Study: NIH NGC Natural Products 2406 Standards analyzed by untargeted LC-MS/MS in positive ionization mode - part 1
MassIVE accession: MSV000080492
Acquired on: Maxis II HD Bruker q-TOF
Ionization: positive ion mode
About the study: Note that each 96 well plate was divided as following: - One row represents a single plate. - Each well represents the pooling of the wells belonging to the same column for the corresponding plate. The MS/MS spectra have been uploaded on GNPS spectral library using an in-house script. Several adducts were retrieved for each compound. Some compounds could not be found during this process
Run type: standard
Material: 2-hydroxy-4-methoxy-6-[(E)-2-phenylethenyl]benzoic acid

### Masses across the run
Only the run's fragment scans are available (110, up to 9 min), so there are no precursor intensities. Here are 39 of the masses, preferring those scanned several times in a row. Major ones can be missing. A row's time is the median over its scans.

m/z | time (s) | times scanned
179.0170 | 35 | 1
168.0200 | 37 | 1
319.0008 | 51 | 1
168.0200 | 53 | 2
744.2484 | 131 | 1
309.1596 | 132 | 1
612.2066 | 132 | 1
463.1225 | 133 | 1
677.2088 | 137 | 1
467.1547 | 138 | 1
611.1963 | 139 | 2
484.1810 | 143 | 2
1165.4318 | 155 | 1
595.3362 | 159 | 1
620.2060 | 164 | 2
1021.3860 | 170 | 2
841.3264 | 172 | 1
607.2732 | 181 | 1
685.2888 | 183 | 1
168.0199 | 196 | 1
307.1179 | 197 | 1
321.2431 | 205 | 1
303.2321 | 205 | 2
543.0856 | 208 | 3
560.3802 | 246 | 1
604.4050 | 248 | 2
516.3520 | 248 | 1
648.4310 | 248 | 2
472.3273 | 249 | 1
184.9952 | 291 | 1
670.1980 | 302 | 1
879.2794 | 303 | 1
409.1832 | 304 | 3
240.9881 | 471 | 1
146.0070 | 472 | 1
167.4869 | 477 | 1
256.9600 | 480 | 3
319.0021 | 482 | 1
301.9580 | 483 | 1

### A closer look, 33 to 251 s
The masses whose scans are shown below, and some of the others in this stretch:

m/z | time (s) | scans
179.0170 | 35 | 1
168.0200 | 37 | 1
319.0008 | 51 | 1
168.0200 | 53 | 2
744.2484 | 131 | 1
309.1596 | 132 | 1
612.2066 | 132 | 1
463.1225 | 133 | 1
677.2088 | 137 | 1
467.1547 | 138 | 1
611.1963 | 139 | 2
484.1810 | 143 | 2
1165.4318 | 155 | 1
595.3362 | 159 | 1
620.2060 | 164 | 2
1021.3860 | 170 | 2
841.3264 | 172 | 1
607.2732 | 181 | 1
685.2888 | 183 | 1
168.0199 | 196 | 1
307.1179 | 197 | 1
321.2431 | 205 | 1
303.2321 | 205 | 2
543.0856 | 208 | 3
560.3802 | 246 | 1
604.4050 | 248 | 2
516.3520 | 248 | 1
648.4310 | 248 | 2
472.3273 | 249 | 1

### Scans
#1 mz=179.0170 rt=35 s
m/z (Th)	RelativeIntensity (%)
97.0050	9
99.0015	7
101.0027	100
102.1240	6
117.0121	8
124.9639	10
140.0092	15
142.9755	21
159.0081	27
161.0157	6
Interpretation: Best ion formula, uncertain: C4H12NaO2S2+. This scan alone may not settle the call. Estimated probability 0.67.
Fragment ions:
101.0027 = C2H6NaOS+

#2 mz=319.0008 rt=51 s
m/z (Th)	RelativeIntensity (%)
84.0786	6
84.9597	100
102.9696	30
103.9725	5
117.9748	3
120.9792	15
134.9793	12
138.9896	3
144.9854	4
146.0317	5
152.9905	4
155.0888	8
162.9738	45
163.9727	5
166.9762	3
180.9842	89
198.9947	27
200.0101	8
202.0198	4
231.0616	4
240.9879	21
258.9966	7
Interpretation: Likely inorganic or metal-containing ion. Estimated probability 0.80.

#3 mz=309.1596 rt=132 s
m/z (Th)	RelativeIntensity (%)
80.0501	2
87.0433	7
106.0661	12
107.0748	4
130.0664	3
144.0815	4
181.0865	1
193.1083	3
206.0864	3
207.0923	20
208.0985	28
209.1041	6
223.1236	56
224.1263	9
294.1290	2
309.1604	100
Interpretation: C19H21N2O2+; most likely C19H20N2O2 as [M+H]+. No structure assigned. Estimated probability 0.75.
Fragment ions:
309.1604 = precursor
223.1236 = C15H15N2+
207.0923 = C14H11N2+
144.0815 = C10H10N+
130.0664 = C9H8N+
106.0661 = C7H8N+
87.0433 = C4H7O2+
Possible structures for C19H20N2O2 [M+H]+ (probability):
5-(2-methyl-3-pyridin-3-ylindol-1-yl)pentanoic acid, Cc1c(-c2cccnc2)c2ccccc2n1CCCCC(=O)O 0.15
Cc1ccc(-c2nc3ccccc3n2C(C)(C)C(=O)O)cc1C 0.06
other 0.79

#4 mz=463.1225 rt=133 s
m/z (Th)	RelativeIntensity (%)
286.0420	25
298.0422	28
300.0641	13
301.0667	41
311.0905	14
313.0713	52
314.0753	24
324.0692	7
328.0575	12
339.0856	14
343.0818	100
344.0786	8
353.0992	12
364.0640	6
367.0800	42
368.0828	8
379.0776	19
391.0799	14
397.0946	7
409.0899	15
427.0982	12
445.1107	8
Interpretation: Composition C22H23O11+; not identified further. Estimated probability 0.99.
Fragment ions:
445.1107 = C22H21O10+
427.0982 = C22H19O9+
409.0899 = C22H17O8+
397.0946 = C21H17O8+
391.0799 = C22H15O7+
379.0776 = C21H15O7+
367.0800 = C20H15O7+
353.0992 = C20H17O6+
343.0818 = C18H15O7+
339.0856 = C19H15O6+
313.0713 = C17H13O6+
311.0905 = C18H15O5+

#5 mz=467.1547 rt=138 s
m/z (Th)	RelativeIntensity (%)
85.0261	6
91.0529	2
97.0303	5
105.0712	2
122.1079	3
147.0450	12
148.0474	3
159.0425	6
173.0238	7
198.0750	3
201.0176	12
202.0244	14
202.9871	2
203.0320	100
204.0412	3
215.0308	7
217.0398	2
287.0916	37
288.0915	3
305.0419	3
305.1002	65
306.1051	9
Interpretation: C22H27O11+; most likely C22H26O11 as [M+H]+. No structure assigned. Estimated probability 0.97.
Fragment ions:
305.1002 = C16H17O6+
287.0916 = C16H15O5+
203.0320 = C11H7O4+
159.0425 = C10H7O2+
147.0450 = C9H7O2+
97.0303 = C5H5O2+
Possible structures for C22H26O11 [M+H]+ (probability):
CC(C)(OC1OC(CO)C(O)C(O)C1O)C(O)COc1c2ccoc2cc2oc(=O)ccc12 0.27
CC(C)(OC1OC(CO)C(O)C(O)C1O)C(O)COc1c2occc2cc2ccc(=O)oc12 0.04
other 0.69

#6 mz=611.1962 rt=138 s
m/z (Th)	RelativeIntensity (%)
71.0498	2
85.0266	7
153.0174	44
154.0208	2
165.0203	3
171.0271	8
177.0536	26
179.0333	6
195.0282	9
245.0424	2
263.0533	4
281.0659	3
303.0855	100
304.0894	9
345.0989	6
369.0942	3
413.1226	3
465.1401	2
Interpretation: [M+H]+ of C28H34O15; a weak lead is Hesperidin, COc1ccc(C2CC(=O)c3c(O)cc(OC4OC(COC5OC(C)C(O)C(O)C5O)C(O)C(O)C4O)cc3O2)cc1O or something close to it. Estimated probability 0.52. Class: Flavonoids.
Fragment ions:
303.0855 = C16H15O6+
195.0282 = C9H7O5+
179.0333 = C9H7O4+
177.0536 = C10H9O3+
171.0271 = C7H7O5+
153.0174 = C7H5O4+
85.0266 = C4H5O2+

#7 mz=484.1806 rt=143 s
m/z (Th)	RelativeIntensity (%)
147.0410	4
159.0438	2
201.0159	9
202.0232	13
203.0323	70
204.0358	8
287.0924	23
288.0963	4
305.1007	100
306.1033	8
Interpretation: Best ion formula, uncertain: C22H30NO11+. This ion alone may not settle the call. Estimated probability 0.57.
Fragment ions:
305.1007 = C16H17O6+
287.0924 = C16H15O5+
203.0323 = C11H7O4+

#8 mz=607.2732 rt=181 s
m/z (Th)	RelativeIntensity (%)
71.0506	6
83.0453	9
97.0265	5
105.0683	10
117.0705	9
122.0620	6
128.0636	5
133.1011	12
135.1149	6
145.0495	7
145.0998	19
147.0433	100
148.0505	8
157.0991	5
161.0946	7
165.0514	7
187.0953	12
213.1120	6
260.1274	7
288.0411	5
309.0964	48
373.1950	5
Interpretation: Best ion formula, uncertain: C31H43O12+. Estimated probability 0.52.
Fragment ions:
309.0964 = C15H17O7+
213.1120 = C11H17O4+
187.0953 = C9H15O4+
161.0946 = C11H13O+
147.0433 = C9H7O2+
145.0998 = C11H13+
145.0495 = C6H9O4+
133.1011 = C10H13+
117.0705 = C9H9+
105.0683 = C8H9+
97.0265 = C5H5O2+
71.0506 = C4H7O+

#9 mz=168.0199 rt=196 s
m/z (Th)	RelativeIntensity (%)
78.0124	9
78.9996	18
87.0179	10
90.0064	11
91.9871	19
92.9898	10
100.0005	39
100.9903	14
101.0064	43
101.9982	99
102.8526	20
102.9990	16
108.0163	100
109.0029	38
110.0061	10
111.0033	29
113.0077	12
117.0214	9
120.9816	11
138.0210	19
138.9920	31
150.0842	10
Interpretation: Likely magnesium adduct ion: MgC5H8N2OS+. Estimated probability 0.67.

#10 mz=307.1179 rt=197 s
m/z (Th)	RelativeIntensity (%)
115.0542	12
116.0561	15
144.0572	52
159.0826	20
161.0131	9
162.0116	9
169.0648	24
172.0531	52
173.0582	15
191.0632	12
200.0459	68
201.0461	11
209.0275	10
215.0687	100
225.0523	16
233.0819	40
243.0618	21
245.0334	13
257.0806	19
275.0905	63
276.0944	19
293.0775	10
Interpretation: Best ion formula, uncertain: C16H19O6+. Estimated probability 0.78.
Fragment ions:
275.0905 = C15H15O5+
257.0806 = C15H13O4+
233.0819 = C13H13O4+
225.0523 = C14H9O3+
215.0687 = C13H11O3+
169.0648 = C12H9O+
115.0542 = C9H7+
Possible structures for C16H18O6 [M+H]+ (probability):
COc1cc(-c2cc(OC)c(O)c(OC)c2)cc(OC)c1O 0.34
COc1cc(-c2cc(O)c(OC)c(OC)c2)cc(O)c1OC 0.21
other 0.45

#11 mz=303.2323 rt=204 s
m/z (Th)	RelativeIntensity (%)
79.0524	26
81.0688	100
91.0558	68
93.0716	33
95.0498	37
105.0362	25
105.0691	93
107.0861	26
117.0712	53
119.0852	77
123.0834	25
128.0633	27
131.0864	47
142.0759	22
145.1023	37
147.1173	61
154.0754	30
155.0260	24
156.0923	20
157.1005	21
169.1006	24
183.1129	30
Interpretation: Composition C20H31O2+; not identified further. Estimated probability 1.00.
Fragment ions:
157.1005 = C12H13+
147.1173 = C11H15+
145.1023 = C11H13+
131.0864 = C10H11+
119.0852 = C9H11+
117.0712 = C9H9+
107.0861 = C8H11+
105.0691 = C8H9+
95.0498 = C6H7O+
93.0716 = C7H9+
91.0558 = C7H7+
81.0688 = C6H9+
79.0524 = C6H7+

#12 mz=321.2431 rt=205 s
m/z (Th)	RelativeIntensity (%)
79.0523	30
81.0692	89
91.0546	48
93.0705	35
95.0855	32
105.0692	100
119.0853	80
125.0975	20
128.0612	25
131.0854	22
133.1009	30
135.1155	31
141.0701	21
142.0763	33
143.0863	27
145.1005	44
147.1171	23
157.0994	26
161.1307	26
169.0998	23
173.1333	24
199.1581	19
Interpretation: Composition C20H33O3+; not identified further. Estimated probability 0.99.
Fragment ions:
173.1333 = C13H17+
169.0998 = C13H13+
161.1307 = C12H17+
157.0994 = C12H13+
147.1171 = C11H15+
145.1005 = C11H13+
143.0863 = C11H11+
141.0701 = C11H9+
135.1155 = C10H15+
133.1009 = C10H13+
131.0854 = C10H11+
125.0975 = C8H13O+
119.0853 = C9H11+
105.0692 = C8H9+
95.0855 = C7H11+
93.0705 = C7H9+
91.0546 = C7H7+
81.0692 = C6H9+

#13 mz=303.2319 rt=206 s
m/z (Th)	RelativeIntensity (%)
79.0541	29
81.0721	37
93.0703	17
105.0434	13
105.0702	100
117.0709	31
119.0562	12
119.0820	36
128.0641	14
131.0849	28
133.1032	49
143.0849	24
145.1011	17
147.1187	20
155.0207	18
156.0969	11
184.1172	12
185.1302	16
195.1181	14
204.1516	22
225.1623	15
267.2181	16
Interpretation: Composition C20H31O2+; not identified further. Estimated probability 0.99.
Fragment ions:
225.1623 = C17H21+
147.1187 = C11H15+
145.1011 = C11H13+
143.0849 = C11H11+
131.0849 = C10H11+
117.0709 = C9H9+
105.0702 = C8H9+
93.0703 = C7H9+
79.0541 = C6H7+
Possible structures for C20H30O2 [M+H]+ (probability):
Norethandrolone, CCC1(O)CCC2C3CCC4=CC(=O)CCC4C3CCC21C 0.07
Methyl-1-testosterone, CC12C=CC(=O)CC1CCC1C2CCC2(C)C1CCC2(C)O 0.04
other 0.89

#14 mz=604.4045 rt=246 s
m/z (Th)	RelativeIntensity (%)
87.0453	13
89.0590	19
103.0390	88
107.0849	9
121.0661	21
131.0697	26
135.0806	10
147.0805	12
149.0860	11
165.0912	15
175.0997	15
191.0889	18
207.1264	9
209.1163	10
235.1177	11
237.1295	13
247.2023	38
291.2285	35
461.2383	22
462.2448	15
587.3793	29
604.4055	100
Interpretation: Best ion formula, uncertain: C31H58NO10+. This scan alone may not settle the call. Estimated probability 0.76.
Fragment ions:
604.4055 = precursor
587.3793 = C31H55O10+
461.2383 = C22H37O10+
291.2285 = C19H31O2+
237.1295 = C17H17O+
235.1177 = C10H19O6+
209.1163 = C12H17O3+
165.0912 = C10H13O2+
147.0805 = C10H11O+
135.0806 = C9H11O+
131.0697 = C6H11O3+
121.0661 = C8H9O+
107.0849 = C8H11+
103.0390 = C4H7O3+
89.0590 = C4H9O2+
87.0453 = C4H7O2+
Possible structures for C31H54O10 [M+NH4]+ (probability):
CCCCCCCCCc1ccc(OCCOCCOCCOCCOCCOCCOCCOCC(=O)O)cc1 0.10
other 0.90

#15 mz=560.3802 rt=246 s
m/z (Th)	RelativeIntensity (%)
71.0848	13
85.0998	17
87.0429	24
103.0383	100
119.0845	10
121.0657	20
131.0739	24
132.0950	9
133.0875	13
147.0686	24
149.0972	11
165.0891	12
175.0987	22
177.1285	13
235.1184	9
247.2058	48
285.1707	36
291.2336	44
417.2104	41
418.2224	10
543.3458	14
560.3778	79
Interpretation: Composition C29H54NO9+; not identified further. Estimated probability 0.97.
Fragment ions:
560.3778 = precursor
417.2104 = C20H33O9+
291.2336 = C19H31O2+
285.1707 = C15H25O5+
247.2058 = C17H27O+
235.1184 = C10H19O6+
177.1285 = C12H17O+
165.0891 = C10H13O2+
149.0972 = C10H13O+
133.0875 = C6H13O3+
121.0657 = C8H9O+
119.0845 = C9H11+
103.0383 = C4H7O3+
87.0429 = C4H7O2+
85.0998 = C6H13+
71.0848 = C5H11+

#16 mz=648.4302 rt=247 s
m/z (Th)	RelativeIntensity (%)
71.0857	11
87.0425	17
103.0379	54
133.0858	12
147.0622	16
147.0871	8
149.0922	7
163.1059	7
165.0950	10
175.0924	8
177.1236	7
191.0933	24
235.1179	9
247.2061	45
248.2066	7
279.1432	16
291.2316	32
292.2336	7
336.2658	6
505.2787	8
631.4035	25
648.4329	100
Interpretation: C33H62NO11+; most likely C33H58O11 as [M+NH4]+. No structure assigned. Estimated probability 0.76.
Fragment ions:
648.4329 = precursor
631.4035 = C33H59O11+
291.2316 = C19H31O2+
279.1432 = C12H23O7+
247.2061 = C17H27O+
235.1179 = C10H19O6+
191.0933 = C8H15O5+
133.0858 = C6H13O3+
103.0379 = C4H7O3+
87.0425 = C4H7O2+
71.0857 = C5H11+
Possible structures for C33H58O11 [M+NH4]+ (probability):
CCCCCCCCCc1ccc(OCCOCCOCCOCCOCCOCCOCCOCCOCC(=O)O)cc1 (in silico) 0.12
other 0.88

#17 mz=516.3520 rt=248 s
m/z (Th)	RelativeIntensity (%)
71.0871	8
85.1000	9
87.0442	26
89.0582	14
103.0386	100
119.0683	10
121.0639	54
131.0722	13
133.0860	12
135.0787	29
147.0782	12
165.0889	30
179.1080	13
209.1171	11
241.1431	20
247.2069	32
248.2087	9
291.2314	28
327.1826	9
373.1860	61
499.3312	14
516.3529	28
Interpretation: [M+NH4]+ of C27H46O8; best candidate, uncertain: CCCCCCCCCc1ccc(OCCOCCOCCOCCOCCOCC(=O)O)cc1. Estimated probability 0.61.
Fragment ions:
516.3529 = precursor
499.3312 = C27H47O8+
373.1860 = C18H29O8+
327.1826 = C17H27O6+
291.2314 = C19H31O2+
247.2069 = C17H27O+
241.1431 = C13H21O4+
209.1171 = C12H17O3+
179.1080 = C11H15O2+
135.0787 = C9H11O+
121.0639 = C8H9O+
103.0386 = C4H7O3+
87.0442 = C4H7O2+
85.1000 = C6H13+
71.0871 = C5H11+
Possible structures for C27H46O8 [M+NH4]+ (probability):
CCCCCCCCCc1ccc(OCCOCCOCCOCCOCCOCC(=O)O)cc1 0.61
CCC(C)CCC(CC)c1ccc(OCCOCCOCCOCCOCCOCC(=O)O)cc1 0.04
other 0.35

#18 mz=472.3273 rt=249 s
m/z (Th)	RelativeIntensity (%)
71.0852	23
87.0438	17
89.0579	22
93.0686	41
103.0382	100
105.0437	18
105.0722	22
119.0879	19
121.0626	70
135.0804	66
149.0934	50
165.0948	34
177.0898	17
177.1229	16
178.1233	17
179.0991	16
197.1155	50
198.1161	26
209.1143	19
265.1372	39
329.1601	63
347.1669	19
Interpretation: [M+NH4]+ of C25H42O7; a weak lead is CCCCCCCCCc1ccc(OCCOCCOCCOCCOCC(=O)O)cc1 or something close to it. This scan alone may not settle the call. Estimated probability 0.51.
Fragment ions:
329.1601 = C16H25O7+
197.1155 = C11H17O3+
178.1233 = C11H16NO+
177.0898 = C11H13O2+
135.0804 = C9H11O+
103.0382 = C4H7O3+
93.0686 = C7H9+
87.0438 = C4H7O2+
71.0852 = C5H11+
Possible structures for C25H42O7 [M+NH4]+ (probability):
CCCCCCCCCc1ccc(OCCOCCOCCOCCOCC(=O)O)cc1 0.17
CCC(C)CCC(CC)c1ccc(OCCOCCOCCOCCOCC(=O)O)cc1 0.08
CCCCCCC(C)(C)c1ccc(OCCOCCOCCOCCOCC(=O)O)cc1 (in silico) 0.04
other 0.71

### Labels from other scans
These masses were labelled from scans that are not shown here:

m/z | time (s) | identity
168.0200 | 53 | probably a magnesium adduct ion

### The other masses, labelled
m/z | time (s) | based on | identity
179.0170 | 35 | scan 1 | tentatively C4H12NaO2S2+
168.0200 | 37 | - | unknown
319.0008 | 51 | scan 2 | probably an inorganic or metal-containing ion
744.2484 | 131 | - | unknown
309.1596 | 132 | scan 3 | probably C19H20N2O2 [M+H]+
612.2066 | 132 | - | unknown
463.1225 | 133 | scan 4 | C22H23O11+
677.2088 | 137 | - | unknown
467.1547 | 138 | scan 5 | probably C22H26O11 [M+H]+
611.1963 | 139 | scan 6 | tentatively Hesperidin or an isomer, C28H34O15 [M+H]+
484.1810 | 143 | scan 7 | tentatively C22H30NO11+
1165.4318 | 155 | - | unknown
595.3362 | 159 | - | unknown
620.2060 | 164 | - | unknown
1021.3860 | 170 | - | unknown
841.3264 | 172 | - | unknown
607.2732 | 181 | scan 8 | tentatively C31H43O12+
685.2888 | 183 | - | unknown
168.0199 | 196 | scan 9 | probably a magnesium adduct ion
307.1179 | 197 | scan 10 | tentatively C16H19O6+
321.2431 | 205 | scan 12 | C20H33O3+
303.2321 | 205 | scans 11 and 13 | C20H31O2+
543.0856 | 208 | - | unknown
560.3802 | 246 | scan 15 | C29H54NO9+, in a PEG-type series, so probably a contaminant
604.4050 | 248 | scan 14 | tentatively C31H58NO10+, in a PEG-type series, so probably a contaminant
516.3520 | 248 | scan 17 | tentatively CCCCCCCCCc1ccc(OCCOCCOCCOCCOCCOCC(=O)O)cc1, C27H46O8 [M+NH4]+, usually a lab contaminant
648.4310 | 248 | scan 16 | probably C33H58O11 [M+NH4]+, in a PEG-type series, so probably a contaminant
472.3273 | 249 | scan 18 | tentatively CCCCCCCCCc1ccc(OCCOCCOCCOCCOCC(=O)O)cc1 or an isomer, C25H42O7 [M+NH4]+, usually a lab contaminant